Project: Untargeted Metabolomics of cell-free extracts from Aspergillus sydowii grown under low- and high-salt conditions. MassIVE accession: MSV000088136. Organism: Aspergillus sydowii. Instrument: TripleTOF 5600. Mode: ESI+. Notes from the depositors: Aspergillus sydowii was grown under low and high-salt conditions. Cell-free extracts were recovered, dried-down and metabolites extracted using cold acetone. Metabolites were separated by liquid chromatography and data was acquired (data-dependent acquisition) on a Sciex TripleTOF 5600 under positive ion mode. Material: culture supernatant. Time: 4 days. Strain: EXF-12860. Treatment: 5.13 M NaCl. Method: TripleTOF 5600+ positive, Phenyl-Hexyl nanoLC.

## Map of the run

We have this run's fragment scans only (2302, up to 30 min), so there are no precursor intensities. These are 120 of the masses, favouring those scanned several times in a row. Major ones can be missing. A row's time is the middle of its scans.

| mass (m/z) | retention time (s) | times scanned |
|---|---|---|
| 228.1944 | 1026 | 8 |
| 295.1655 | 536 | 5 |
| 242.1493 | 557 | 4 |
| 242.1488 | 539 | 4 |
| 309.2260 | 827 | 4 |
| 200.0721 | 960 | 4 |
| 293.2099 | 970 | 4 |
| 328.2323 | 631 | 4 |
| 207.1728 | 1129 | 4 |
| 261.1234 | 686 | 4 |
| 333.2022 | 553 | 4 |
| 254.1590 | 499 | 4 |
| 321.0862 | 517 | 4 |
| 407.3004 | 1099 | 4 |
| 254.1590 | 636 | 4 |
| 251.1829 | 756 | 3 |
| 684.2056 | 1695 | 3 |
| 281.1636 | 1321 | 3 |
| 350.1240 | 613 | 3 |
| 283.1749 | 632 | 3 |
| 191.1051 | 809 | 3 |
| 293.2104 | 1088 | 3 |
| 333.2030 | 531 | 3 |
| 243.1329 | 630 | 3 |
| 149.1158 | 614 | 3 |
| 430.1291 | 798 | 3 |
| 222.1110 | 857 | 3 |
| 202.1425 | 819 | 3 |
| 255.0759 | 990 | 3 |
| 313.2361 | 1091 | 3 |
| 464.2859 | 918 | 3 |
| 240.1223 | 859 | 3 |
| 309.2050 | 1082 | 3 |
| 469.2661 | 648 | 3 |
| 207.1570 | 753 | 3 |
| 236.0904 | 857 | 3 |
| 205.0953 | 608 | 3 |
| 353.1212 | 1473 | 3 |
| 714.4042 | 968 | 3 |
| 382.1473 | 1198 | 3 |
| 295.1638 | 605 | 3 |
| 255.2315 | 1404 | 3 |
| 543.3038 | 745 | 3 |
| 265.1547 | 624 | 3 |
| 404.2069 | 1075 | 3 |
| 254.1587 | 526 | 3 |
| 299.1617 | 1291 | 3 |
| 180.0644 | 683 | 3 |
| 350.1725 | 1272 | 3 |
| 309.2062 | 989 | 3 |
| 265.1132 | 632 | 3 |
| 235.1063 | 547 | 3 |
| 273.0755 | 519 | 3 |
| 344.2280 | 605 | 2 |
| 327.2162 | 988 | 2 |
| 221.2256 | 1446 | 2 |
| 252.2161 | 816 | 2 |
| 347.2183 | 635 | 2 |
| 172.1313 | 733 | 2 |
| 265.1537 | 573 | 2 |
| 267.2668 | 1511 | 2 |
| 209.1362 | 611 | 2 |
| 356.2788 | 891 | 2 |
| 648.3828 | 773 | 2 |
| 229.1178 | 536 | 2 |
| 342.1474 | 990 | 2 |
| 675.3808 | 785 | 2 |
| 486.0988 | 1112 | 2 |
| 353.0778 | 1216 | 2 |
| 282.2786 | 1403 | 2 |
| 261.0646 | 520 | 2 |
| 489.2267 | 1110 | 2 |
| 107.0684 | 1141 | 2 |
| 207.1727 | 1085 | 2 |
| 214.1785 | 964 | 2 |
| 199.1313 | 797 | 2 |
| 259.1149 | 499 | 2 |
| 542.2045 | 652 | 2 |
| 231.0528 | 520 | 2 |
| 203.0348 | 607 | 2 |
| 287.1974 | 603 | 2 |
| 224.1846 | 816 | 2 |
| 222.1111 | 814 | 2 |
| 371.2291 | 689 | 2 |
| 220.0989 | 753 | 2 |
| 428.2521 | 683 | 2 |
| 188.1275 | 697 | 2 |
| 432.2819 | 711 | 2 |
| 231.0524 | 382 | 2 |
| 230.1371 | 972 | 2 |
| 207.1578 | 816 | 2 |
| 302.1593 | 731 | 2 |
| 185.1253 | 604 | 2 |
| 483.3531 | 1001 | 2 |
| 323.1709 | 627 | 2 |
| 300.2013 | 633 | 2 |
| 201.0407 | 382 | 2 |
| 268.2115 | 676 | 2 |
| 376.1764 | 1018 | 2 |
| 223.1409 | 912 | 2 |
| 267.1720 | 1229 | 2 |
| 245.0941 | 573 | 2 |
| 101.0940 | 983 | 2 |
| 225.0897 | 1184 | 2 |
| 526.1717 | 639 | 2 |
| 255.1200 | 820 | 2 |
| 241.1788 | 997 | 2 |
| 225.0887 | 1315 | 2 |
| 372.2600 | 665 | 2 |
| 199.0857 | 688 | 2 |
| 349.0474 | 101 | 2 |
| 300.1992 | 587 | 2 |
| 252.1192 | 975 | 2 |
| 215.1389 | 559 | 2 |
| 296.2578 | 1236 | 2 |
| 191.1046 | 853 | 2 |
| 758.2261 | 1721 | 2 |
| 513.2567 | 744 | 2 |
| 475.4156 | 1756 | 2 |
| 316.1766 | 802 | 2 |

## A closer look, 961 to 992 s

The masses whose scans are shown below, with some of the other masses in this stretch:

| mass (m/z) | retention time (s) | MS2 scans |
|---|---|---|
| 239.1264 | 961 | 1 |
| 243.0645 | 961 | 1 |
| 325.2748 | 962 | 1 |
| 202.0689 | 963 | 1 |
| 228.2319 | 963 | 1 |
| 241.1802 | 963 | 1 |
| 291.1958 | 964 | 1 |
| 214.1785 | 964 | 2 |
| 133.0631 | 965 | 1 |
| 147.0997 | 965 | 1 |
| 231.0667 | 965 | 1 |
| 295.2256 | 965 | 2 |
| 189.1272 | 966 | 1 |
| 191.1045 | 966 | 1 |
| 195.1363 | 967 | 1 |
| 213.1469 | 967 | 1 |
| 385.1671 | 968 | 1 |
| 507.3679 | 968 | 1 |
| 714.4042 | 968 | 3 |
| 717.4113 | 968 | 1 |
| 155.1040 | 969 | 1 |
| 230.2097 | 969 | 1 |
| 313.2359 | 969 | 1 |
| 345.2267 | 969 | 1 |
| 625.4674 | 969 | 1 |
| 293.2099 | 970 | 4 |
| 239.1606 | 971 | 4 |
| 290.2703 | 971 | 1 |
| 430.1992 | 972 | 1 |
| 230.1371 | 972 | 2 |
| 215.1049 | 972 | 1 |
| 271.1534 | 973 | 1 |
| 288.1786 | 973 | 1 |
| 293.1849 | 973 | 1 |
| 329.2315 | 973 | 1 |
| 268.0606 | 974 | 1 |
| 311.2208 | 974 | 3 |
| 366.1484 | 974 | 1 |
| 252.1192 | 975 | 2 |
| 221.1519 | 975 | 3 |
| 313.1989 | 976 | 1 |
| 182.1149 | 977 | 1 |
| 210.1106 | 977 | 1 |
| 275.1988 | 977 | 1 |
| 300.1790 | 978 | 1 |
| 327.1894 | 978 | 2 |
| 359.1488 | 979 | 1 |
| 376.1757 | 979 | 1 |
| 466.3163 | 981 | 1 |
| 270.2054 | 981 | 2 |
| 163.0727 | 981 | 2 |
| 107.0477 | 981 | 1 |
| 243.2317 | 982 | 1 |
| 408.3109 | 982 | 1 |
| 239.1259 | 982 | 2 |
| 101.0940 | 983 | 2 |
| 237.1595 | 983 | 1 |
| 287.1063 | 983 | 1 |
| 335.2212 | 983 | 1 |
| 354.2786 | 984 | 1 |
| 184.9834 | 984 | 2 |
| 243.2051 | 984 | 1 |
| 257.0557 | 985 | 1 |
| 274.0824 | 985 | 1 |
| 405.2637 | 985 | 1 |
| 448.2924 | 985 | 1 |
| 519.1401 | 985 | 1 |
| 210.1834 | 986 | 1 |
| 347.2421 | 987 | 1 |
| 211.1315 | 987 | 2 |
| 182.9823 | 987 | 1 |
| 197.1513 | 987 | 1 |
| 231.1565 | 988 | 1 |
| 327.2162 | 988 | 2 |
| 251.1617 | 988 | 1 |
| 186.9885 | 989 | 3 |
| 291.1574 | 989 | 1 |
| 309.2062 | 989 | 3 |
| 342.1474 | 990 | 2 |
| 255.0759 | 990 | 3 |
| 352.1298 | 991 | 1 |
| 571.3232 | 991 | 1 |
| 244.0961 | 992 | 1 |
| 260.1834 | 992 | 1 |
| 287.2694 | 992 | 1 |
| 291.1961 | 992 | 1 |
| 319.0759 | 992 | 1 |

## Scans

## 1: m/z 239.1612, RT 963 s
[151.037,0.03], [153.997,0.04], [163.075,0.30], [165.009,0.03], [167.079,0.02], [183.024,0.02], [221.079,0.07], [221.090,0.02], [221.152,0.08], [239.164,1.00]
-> Ion formula C12H24NaO3+; adduct and structure open. Another ion of the same compound would help confirm this.

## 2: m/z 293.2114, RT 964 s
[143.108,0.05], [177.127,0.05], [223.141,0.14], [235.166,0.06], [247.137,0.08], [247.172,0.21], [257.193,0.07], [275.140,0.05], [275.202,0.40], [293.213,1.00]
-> Tentative composition C18H29O3+.
Annotated peaks:
- 143.108 = C8H15O2+
- 177.127 = C12H17O+
- 247.172 = C16H23O2+ (loss of C2H6O)
- 257.193 = C18H25O+ (loss of 2 H2O)
- 275.202 = C18H27O2+ (loss of H2O)
- 293.213 = precursor

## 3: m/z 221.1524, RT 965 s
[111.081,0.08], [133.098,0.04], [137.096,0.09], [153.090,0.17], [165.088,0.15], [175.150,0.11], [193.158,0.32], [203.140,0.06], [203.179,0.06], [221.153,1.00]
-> Tentative composition C12H22NaO2+. Another ion of the same compound would help confirm this.
Annotated peaks:
- 111.081 = C7H11O+
- 137.096 = C9H13O+
- 165.088 = C8H14NaO2+ (loss of C4H8)
- 193.158 = C11H22NaO+ (loss of CO)
- 203.140 = C12H20NaO+ (loss of H2O)
- 221.153 = precursor

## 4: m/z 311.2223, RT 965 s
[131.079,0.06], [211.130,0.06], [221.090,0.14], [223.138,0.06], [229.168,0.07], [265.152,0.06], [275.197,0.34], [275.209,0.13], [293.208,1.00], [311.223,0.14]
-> Tentative composition C18H31O4+. A better scan would help confirm this.
Annotated peaks:
- 293.208 = C18H29O3+ (loss of H2O)
- 311.223 = precursor

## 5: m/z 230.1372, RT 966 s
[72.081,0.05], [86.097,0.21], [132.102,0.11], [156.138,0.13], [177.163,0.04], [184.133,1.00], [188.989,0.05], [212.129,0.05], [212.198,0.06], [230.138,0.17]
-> Ion C11H20NO4+, likely [M+H]+ of C11H19NO4; structure open. Likely class: Carboxylic acids and derivatives.
Annotated peaks:
- 72.081 = C4H10N+
- 86.097 = C5H12N+
- 132.102 = C6H14NO2+ (loss of C5H6O2)
- 156.138 = C9H18NO+ (loss of C2H2O3)
- 184.133 = C10H18NO2+ (loss of CH2O2)
- 212.129 = C11H18NO3+ (loss of H2O)
- 230.138 = precursor

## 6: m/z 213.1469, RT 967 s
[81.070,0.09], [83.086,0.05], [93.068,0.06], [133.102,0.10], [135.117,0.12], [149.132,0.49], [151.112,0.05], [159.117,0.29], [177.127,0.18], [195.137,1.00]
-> Ion C12H21O3+, likely [M+H]+ of C12H20O3; structure open.
Annotated peaks:
- 81.070 = C6H9+
- 83.086 = C6H11+
- 93.068 = C7H9+
- 133.102 = C10H13+
- 135.117 = C10H15+ (loss of C2H6O3)
- 149.132 = C11H17+ (loss of CH2O2 + H2O)
- 151.112 = C10H15O+ (loss of C2H6O2)
- 159.117 = C12H15+ (loss of 3 H2O)
- 177.127 = C12H17O+ (loss of 2 H2O)
- 195.137 = C12H19O2+ (loss of H2O)

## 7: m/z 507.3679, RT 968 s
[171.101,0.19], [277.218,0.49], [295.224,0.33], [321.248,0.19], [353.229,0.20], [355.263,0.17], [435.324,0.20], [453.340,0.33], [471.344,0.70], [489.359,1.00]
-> Ion formula C30H51O6+; adduct and structure open.
Annotated peaks:
- 171.101 = C9H15O3+
- 277.218 = C18H29O2+
- 295.224 = C18H31O3+
- 353.229 = C20H33O5+
- 435.324 = C30H43O2+
- 453.340 = C30H45O3+ (loss of 3 H2O)
- 471.344 = C30H47O4+ (loss of 2 H2O)
- 489.359 = C30H49O5+ (loss of H2O)

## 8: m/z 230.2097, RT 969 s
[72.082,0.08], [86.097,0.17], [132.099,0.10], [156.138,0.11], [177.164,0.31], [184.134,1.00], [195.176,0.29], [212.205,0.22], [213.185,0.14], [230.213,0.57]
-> Ion C13H28NO2+, likely [M+H]+ of C13H27NO2; structure open.

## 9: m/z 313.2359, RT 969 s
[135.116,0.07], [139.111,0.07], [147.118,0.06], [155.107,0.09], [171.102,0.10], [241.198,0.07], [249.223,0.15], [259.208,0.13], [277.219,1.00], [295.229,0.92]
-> Tentative composition C18H33O4+. Another ion of the same compound would help confirm this.
Annotated peaks:
- 135.116 = C10H15+
- 139.111 = C9H15O+
- 147.118 = C11H15+
- 155.107 = C9H15O2+
- 171.102 = C9H15O3+
- 241.198 = C18H25+
- 249.223 = C17H29O+ (loss of CH2O2 + H2O)
- 259.208 = C18H27O+ (loss of 3 H2O)
- 277.219 = C18H29O2+ (loss of 2 H2O)
- 295.229 = C18H31O3+ (loss of H2O)

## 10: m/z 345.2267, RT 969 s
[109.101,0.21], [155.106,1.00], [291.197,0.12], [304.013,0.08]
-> Tentative composition C18H33O6+.
Annotated peaks:
- 109.101 = C8H13+
- 155.106 = C9H15O2+
- 291.197 = C18H27O3+ (loss of 3 H2O)

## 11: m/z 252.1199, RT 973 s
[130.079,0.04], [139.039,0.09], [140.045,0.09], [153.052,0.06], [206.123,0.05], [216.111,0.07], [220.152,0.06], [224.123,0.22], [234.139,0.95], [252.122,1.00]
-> Elutes with scan 5, and together they fit one molecule, C11H19NO4, as [M+H]+ there and [M+Na]+ here. That would make the ion C11H19NNaO4+.

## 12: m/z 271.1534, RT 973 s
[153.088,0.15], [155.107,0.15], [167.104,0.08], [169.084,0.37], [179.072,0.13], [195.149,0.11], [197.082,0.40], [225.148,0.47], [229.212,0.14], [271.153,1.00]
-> Tentative composition C14H23O5+.
Annotated peaks:
- 155.107 = C9H15O2+
- 169.084 = C9H13O3+
- 197.082 = C10H13O4+ (loss of C4H10O)
- 225.148 = C13H21O3+ (loss of CH2O2)
- 271.153 = precursor

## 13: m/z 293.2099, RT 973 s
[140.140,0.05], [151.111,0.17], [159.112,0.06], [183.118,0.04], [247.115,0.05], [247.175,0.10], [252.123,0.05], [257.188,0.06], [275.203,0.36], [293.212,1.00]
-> Tentative composition C18H29O3+.
Annotated peaks:
- 151.111 = C10H15O+
- 257.188 = C18H25O+ (loss of 2 H2O)
- 275.203 = C18H27O2+ (loss of H2O)
- 293.212 = precursor

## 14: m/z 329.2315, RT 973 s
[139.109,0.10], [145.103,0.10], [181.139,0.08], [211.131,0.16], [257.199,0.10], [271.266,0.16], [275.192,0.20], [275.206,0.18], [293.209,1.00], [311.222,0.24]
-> Ion formula C18H33O5+; adduct and structure open.
Structure candidates, most likely first:
- Phloionic acid, O=C(O)CCCCCCCC(O)C(O)CCCCCCCC(=O)O as [M+H-H2O]+, p=8%
- O=C(O)CCCCCCCC1OC1CCCCCCCC(=O)O as [M+H]+, p=5%
- not listed, p=87%
Annotated peaks:
- 145.103 = C11H13+
- 211.131 = C12H19O3+
- 293.209 = C18H29O3+ (loss of 2 H2O)
- 311.222 = C18H31O4+ (loss of H2O)

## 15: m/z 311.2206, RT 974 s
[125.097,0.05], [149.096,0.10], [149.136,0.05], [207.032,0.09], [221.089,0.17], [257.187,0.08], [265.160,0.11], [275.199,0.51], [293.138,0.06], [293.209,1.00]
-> Ion C18H31O4+, likely [M+H]+ of C18H30O4; structure open.
Annotated peaks:
- 125.097 = C8H13O+
- 149.096 = C10H13O+
- 275.199 = C18H27O2+ (loss of 2 H2O)
- 293.209 = C18H29O3+ (loss of H2O)

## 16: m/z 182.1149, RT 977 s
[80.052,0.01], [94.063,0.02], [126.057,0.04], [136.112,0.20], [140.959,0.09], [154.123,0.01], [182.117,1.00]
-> Ion C10H16NO2+, likely [M+H]+ of C10H15NO2; structure open.
Annotated peaks:
- 126.057 = C6H8NO2+ (loss of C4H8)
- 136.112 = C9H14N+ (loss of CH2O2)
- 182.117 = precursor

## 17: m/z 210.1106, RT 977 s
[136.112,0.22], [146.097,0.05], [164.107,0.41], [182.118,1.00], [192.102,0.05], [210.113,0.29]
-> Ion C11H16NO3+, likely [M+H]+ of C11H15NO3; structure open.
Annotated peaks:
- 136.112 = C9H14N+ (loss of C2H2O3)
- 146.097 = C10H12N+ (loss of CH2O2 + H2O)
- 164.107 = C10H14NO+ (loss of CH2O2)
- 182.118 = C10H16NO2+ (loss of CO)
- 192.102 = C11H14NO2+ (loss of H2O)
- 210.113 = precursor

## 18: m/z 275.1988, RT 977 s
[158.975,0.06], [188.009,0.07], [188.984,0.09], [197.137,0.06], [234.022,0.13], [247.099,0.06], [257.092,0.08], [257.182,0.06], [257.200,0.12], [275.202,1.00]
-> Tentative composition C18H27O2+. Another ion of the same compound would help confirm this.

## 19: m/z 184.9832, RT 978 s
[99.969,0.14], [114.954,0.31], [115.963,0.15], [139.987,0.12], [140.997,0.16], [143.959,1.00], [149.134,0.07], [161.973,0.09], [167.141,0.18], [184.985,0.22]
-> Reads as inorganic or metal-containing ion.

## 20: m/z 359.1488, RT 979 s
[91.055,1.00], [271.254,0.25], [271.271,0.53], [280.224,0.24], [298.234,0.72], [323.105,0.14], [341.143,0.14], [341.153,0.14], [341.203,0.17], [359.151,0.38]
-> Tentative composition C20H23O6+.

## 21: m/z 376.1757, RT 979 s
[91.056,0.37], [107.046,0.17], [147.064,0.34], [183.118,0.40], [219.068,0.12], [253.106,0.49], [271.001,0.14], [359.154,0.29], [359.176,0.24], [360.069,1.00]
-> Tentative composition C20H26NO6+. This spectrum alone may not be enough to confirm it.

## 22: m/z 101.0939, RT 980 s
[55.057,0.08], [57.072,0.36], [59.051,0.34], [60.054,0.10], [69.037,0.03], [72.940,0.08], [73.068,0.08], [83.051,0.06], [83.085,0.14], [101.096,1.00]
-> Tentative composition C6H13O+.

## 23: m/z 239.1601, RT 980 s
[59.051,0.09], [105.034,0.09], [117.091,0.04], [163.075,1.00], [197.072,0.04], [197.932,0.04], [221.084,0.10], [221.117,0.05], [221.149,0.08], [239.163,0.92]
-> Ion formula C12H24NaO3+; adduct and structure open. Another ion of the same compound would help confirm this. Some main peaks are unassigned, so the spectrum may be mixed.

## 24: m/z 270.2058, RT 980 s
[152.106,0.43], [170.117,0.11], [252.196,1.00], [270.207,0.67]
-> Ion C15H28NO3+, likely [M+H]+ of C15H27NO3; structure open.
Annotated peaks:
- 152.106 = C9H14NO+
- 170.117 = C9H16NO2+
- 252.196 = C15H26NO2+ (loss of H2O)
- 270.207 = precursor

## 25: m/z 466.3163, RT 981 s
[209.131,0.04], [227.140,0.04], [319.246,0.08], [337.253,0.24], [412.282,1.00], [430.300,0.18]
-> Likely glycocholic acid, CC(CCC(=O)NCC(=O)O)C1CCC2C3C(O)CC4CC(O)CCC4(C)C3CC(O)C12C (C26H43NO6, [M+H]+).
Structure candidates for C26H43NO6 [M+H]+, most likely first:
- glycocholic acid, CC(CCC(=O)NCC(=O)O)C1CCC2C3C(O)CC4CC(O)CCC4(C)C3CC(O)C12C, p=71%
- CC(CCC(=O)NCC(=O)O)C1CCC2C3(O)CCC4CC(O)CCC4(C)C3CC(O)C12C, p=6%
- not listed, p=23%
Annotated peaks:
- 337.253 = C24H33O+
- 430.300 = C26H40NO4+ (loss of 2 H2O)

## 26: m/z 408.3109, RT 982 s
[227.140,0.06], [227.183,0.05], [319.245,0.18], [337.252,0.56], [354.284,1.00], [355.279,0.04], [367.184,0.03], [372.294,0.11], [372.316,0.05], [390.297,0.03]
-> Tentatively CC(CCC(N)=O)C1CCC2C3C(O)CC4CC(O)CCC4(C)C3CC(O)C12C (C24H41NO4, [M+H]+). Likely class: Steroids and steroid derivatives.
Structure candidates for C24H41NO4 [M+H]+, most likely first:
- CC(CCC(N)=O)C1CCC2C3C(O)CC4CC(O)CCC4(C)C3CC(O)C12C, p=55%
- CC(CCC(=O)O)C1CCC2C3C(O)CC4CC(N)CCC4(C)C3CC(O)C12C, p=6%
- not listed, p=39%
Annotated peaks:
- 319.245 = C24H31+
- 337.252 = C24H33O+
- 354.284 = C24H36NO+ (loss of 3 H2O)
- 372.294 = C24H38NO2+ (loss of 2 H2O)

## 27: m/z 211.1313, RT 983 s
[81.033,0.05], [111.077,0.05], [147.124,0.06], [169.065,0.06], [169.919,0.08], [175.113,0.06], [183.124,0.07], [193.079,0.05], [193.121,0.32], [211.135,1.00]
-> Tentative composition C12H19O3+.

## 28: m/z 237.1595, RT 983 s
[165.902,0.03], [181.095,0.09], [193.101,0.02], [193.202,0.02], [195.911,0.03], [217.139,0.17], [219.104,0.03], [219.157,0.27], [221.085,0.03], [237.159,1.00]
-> Tentative composition C13H21N2O2+.

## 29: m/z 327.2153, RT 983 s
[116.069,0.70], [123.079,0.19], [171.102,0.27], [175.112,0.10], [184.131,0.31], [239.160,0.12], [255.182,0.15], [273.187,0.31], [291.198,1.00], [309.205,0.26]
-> Tentative composition C18H31O5+.
Annotated peaks:
- 123.079 = C8H11O+
- 171.102 = C9H15O3+
- 175.112 = C12H15O+
- 273.187 = C18H25O2+ (loss of 3 H2O)
- 291.198 = C18H27O3+ (loss of 2 H2O)
- 309.205 = C18H29O4+ (loss of H2O)

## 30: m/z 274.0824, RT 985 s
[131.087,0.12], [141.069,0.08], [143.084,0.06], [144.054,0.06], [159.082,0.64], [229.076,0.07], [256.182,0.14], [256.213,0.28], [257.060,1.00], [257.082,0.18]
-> Tentative composition C12H17ClNO4+.
Annotated peaks:
- 131.087 = C10H11+
- 141.069 = C11H9+
- 143.084 = C11H11+
- 159.082 = C11H11O+
- 257.060 = C12H14ClO4+ (loss of NH3)

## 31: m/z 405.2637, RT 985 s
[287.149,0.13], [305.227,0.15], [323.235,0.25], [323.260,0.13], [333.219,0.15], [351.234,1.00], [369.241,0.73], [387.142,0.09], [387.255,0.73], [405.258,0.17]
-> [M+H]+ of C24H36O5; probably 3a-7,12-diketo-cholanic-acid, CC(CCC(=O)O)C1CCC2C3C(=O)CC4CC(O)CCC4(C)C3CC(=O)C12C or a near isomer. Likely class: Steroids and steroid derivatives.
Structure candidates for C24H36O5 [M+H]+, most likely first:
- 3a-7,12-diketo-cholanic-acid, CC(CCC(=O)O)C1CCC2C3C(=O)CC4CC(O)CCC4(C)C3CC(=O)C12C, p=32%
- 3alpha,11-Dihydroxy-12-oxo-5beta-chol-9(11)-en-24-oic Acid, CC(CCC(=O)O)C1CCC2C3CCC4CC(O)CCC4(C)C3=C(O)C(=O)C12C, p=7%
- not listed, p=61%
Annotated peaks:
- 305.227 = C23H29+
- 323.235 = C23H31O+
- 323.260 = C20H35O3+ (loss of C4H2O2)
- 333.219 = C24H29O+
- 351.234 = C24H31O2+ (loss of 3 H2O)
- 369.241 = C24H33O3+ (loss of 2 H2O)
- 387.255 = C24H35O4+ (loss of H2O)

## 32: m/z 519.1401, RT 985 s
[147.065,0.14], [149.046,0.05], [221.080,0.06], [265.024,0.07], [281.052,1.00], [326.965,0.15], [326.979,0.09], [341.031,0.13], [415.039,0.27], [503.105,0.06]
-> Reads as siloxane background ion.

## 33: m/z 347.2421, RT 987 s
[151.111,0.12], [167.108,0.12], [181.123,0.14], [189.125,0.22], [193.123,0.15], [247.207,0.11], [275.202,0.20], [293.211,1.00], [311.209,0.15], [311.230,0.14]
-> Tentative composition C18H35O6+.
Structure candidates for C18H34O6 [M+H]+, most likely first:
- Phloionic acid, O=C(O)CCCCCCCC(O)C(O)CCCCCCCC(=O)O, p=19%
- CCCCCC(O)C(O)C1OC1C(O)CCCCCCCC(=O)O, p=6%
- not listed, p=75%
Annotated peaks:
- 151.111 = C10H15O+
- 167.108 = C10H15O2+
- 181.123 = C11H17O2+
- 247.207 = C17H27O+
- 275.202 = C18H27O2+
- 293.211 = C18H29O3+ (loss of 3 H2O)

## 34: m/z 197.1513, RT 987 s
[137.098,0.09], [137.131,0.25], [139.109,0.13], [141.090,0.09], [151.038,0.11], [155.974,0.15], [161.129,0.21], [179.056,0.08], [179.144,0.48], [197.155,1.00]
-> Ion C12H21O2+, likely [M+H]+ of C12H20O2; structure open.

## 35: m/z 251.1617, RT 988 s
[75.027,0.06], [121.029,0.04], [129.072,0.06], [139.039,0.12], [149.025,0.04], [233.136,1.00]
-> Ion C15H23O3+, likely [M+H]+ of C15H22O3; structure open. Some main peaks are unassigned, so the spectrum may be mixed.

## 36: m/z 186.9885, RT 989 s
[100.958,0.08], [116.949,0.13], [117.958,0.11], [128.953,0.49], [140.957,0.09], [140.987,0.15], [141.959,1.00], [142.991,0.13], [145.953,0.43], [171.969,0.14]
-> Reads as inorganic or metal-containing ion.

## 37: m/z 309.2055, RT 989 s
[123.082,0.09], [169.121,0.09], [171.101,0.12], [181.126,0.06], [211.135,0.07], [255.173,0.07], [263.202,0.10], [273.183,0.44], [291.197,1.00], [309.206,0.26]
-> Ion formula C18H29O4+; adduct and structure open.
Annotated peaks:
- 123.082 = C8H11O+
- 169.121 = C10H17O2+
- 171.101 = C9H15O3+
- 211.135 = C12H19O3+ (loss of C6H10O)
- 255.173 = C18H23O+ (loss of 3 H2O)
- 263.202 = C17H27O2+ (loss of CH2O2)
- 273.183 = C18H25O2+ (loss of 2 H2O)
- 291.197 = C18H27O3+ (loss of H2O)
- 309.206 = precursor

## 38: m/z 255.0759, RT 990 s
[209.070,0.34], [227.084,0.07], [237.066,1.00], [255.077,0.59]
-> Ion C14H11N2O3+, likely [M+H]+ of C14H10N2O3; structure open.
Structure candidates for C14H10N2O3 [M+H]+, most likely first:
- 6-(hydroxymethyl)phenazine-1-carboxylic acid, O=C(O)c1cccc2nc3c(CO)cccc3nc12, p=23%
- not listed, p=77%
Annotated peaks:
- 209.070 = C13H9N2O+ (loss of CH2O2)
- 227.084 = C13H11N2O2+ (loss of CO)
- 237.066 = C14H9N2O2+ (loss of H2O)
- 255.077 = precursor

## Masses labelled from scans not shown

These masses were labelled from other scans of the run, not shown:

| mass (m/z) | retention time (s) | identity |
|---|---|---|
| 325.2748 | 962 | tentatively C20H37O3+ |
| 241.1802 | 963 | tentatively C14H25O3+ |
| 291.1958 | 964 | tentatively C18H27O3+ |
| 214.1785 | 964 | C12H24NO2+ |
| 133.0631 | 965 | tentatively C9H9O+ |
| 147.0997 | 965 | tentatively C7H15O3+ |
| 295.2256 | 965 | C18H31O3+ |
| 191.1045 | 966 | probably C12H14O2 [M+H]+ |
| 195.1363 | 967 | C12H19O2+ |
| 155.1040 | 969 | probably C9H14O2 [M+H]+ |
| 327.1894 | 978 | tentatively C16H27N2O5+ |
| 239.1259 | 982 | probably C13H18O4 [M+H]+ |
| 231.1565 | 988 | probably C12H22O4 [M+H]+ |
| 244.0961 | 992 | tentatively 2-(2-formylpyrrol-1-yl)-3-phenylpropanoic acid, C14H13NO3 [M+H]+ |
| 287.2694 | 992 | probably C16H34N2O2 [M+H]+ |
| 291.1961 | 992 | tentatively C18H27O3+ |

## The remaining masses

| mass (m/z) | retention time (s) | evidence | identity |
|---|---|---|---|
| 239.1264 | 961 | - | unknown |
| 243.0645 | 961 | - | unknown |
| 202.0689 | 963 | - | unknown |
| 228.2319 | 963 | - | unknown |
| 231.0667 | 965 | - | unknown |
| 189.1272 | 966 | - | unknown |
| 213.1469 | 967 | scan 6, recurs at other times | probably C12H20O3 [M+H]+ (perhaps background, or a peak's tail) |
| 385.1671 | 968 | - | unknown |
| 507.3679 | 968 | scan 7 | C30H51O6+ |
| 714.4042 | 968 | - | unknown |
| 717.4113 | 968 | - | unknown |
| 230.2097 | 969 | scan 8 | probably C13H27NO2 [M+H]+ |
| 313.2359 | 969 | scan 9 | tentatively C18H33O4+ |
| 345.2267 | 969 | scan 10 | tentatively C18H33O6+ |
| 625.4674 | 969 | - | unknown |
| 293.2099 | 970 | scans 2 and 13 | tentatively C18H29O3+ |
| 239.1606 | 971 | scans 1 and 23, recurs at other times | probably C12H24NaO3+ (perhaps background, or a peak's tail) |
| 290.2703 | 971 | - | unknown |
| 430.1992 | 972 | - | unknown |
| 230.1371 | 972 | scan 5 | probably C11H19NO4 [M+H]+ |
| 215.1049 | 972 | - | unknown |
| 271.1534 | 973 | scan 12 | tentatively C14H23O5+ |
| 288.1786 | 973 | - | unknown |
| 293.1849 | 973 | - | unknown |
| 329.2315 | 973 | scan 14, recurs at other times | C18H33O5+ (perhaps background, or a peak's tail) |
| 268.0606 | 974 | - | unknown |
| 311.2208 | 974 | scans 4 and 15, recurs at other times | probably C18H30O4 [M+H]+ (perhaps background, or a peak's tail) |
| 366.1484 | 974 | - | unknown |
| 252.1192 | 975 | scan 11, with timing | probably [M+Na]+ of the molecule that gives 230.1371 (C11H19NO4) |
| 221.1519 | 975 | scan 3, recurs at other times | tentatively C12H22NaO2+ (perhaps background, or a peak's tail) |
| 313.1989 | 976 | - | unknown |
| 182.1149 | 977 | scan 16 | probably C10H15NO2 [M+H]+ |
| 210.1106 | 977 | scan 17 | probably C11H15NO3 [M+H]+ |
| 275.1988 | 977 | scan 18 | tentatively C18H27O2+ |
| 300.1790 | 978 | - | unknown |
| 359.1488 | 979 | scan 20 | tentatively C20H23O6+ |
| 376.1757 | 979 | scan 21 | tentatively C20H26NO6+ |
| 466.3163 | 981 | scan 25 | likely glycocholic acid, C26H43NO6 [M+H]+ |
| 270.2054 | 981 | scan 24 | probably C15H27NO3 [M+H]+ |
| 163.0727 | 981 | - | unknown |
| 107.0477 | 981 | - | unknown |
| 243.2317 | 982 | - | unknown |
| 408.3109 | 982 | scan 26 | tentatively CC(CCC(N)=O)C1CCC2C3C(O)CC4CC(O)CCC4(C)C3CC(O)C12C, C24H41NO4 [M+H]+ |
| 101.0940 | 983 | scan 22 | tentatively C6H13O+ |
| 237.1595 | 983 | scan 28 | tentatively C13H21N2O2+ |
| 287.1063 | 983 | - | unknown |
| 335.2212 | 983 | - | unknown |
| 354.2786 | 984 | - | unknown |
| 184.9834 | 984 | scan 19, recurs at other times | probably an inorganic or metal-containing ion (perhaps background, or a peak's tail) |
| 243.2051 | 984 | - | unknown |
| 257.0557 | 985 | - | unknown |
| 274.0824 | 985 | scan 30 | tentatively C12H17ClNO4+ |
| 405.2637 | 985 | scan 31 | likely 3a-7,12-diketo-cholanic-acid or an isomer, C24H36O5 [M+H]+ |
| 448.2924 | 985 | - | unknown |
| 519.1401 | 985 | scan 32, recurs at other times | probably a siloxane background ion (perhaps background, or a peak's tail) |
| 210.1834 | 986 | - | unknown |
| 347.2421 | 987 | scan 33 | tentatively C18H35O6+ |
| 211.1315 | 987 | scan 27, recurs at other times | tentatively C12H19O3+ (perhaps background, or a peak's tail) |
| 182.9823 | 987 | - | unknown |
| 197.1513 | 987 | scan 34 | probably C12H20O2 [M+H]+ |
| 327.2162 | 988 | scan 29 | tentatively C18H31O5+ |
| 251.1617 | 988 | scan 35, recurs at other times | probably C15H22O3 [M+H]+ (the spectrum may be mixed) (perhaps background, or a peak's tail) |
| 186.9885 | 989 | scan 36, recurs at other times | probably an inorganic or metal-containing ion (perhaps background, or a peak's tail) |
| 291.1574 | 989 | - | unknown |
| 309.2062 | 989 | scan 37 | C18H29O4+ |
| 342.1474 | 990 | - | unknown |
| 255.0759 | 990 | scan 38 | probably C14H10N2O3 [M+H]+ |
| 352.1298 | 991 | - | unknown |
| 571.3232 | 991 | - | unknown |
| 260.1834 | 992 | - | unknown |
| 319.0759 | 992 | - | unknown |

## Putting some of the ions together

- At 972 s, 2 masses probably come from one molecule, C11H19NO4: 230.1371 [M+H]+ and 252.1192 [M+Na]+.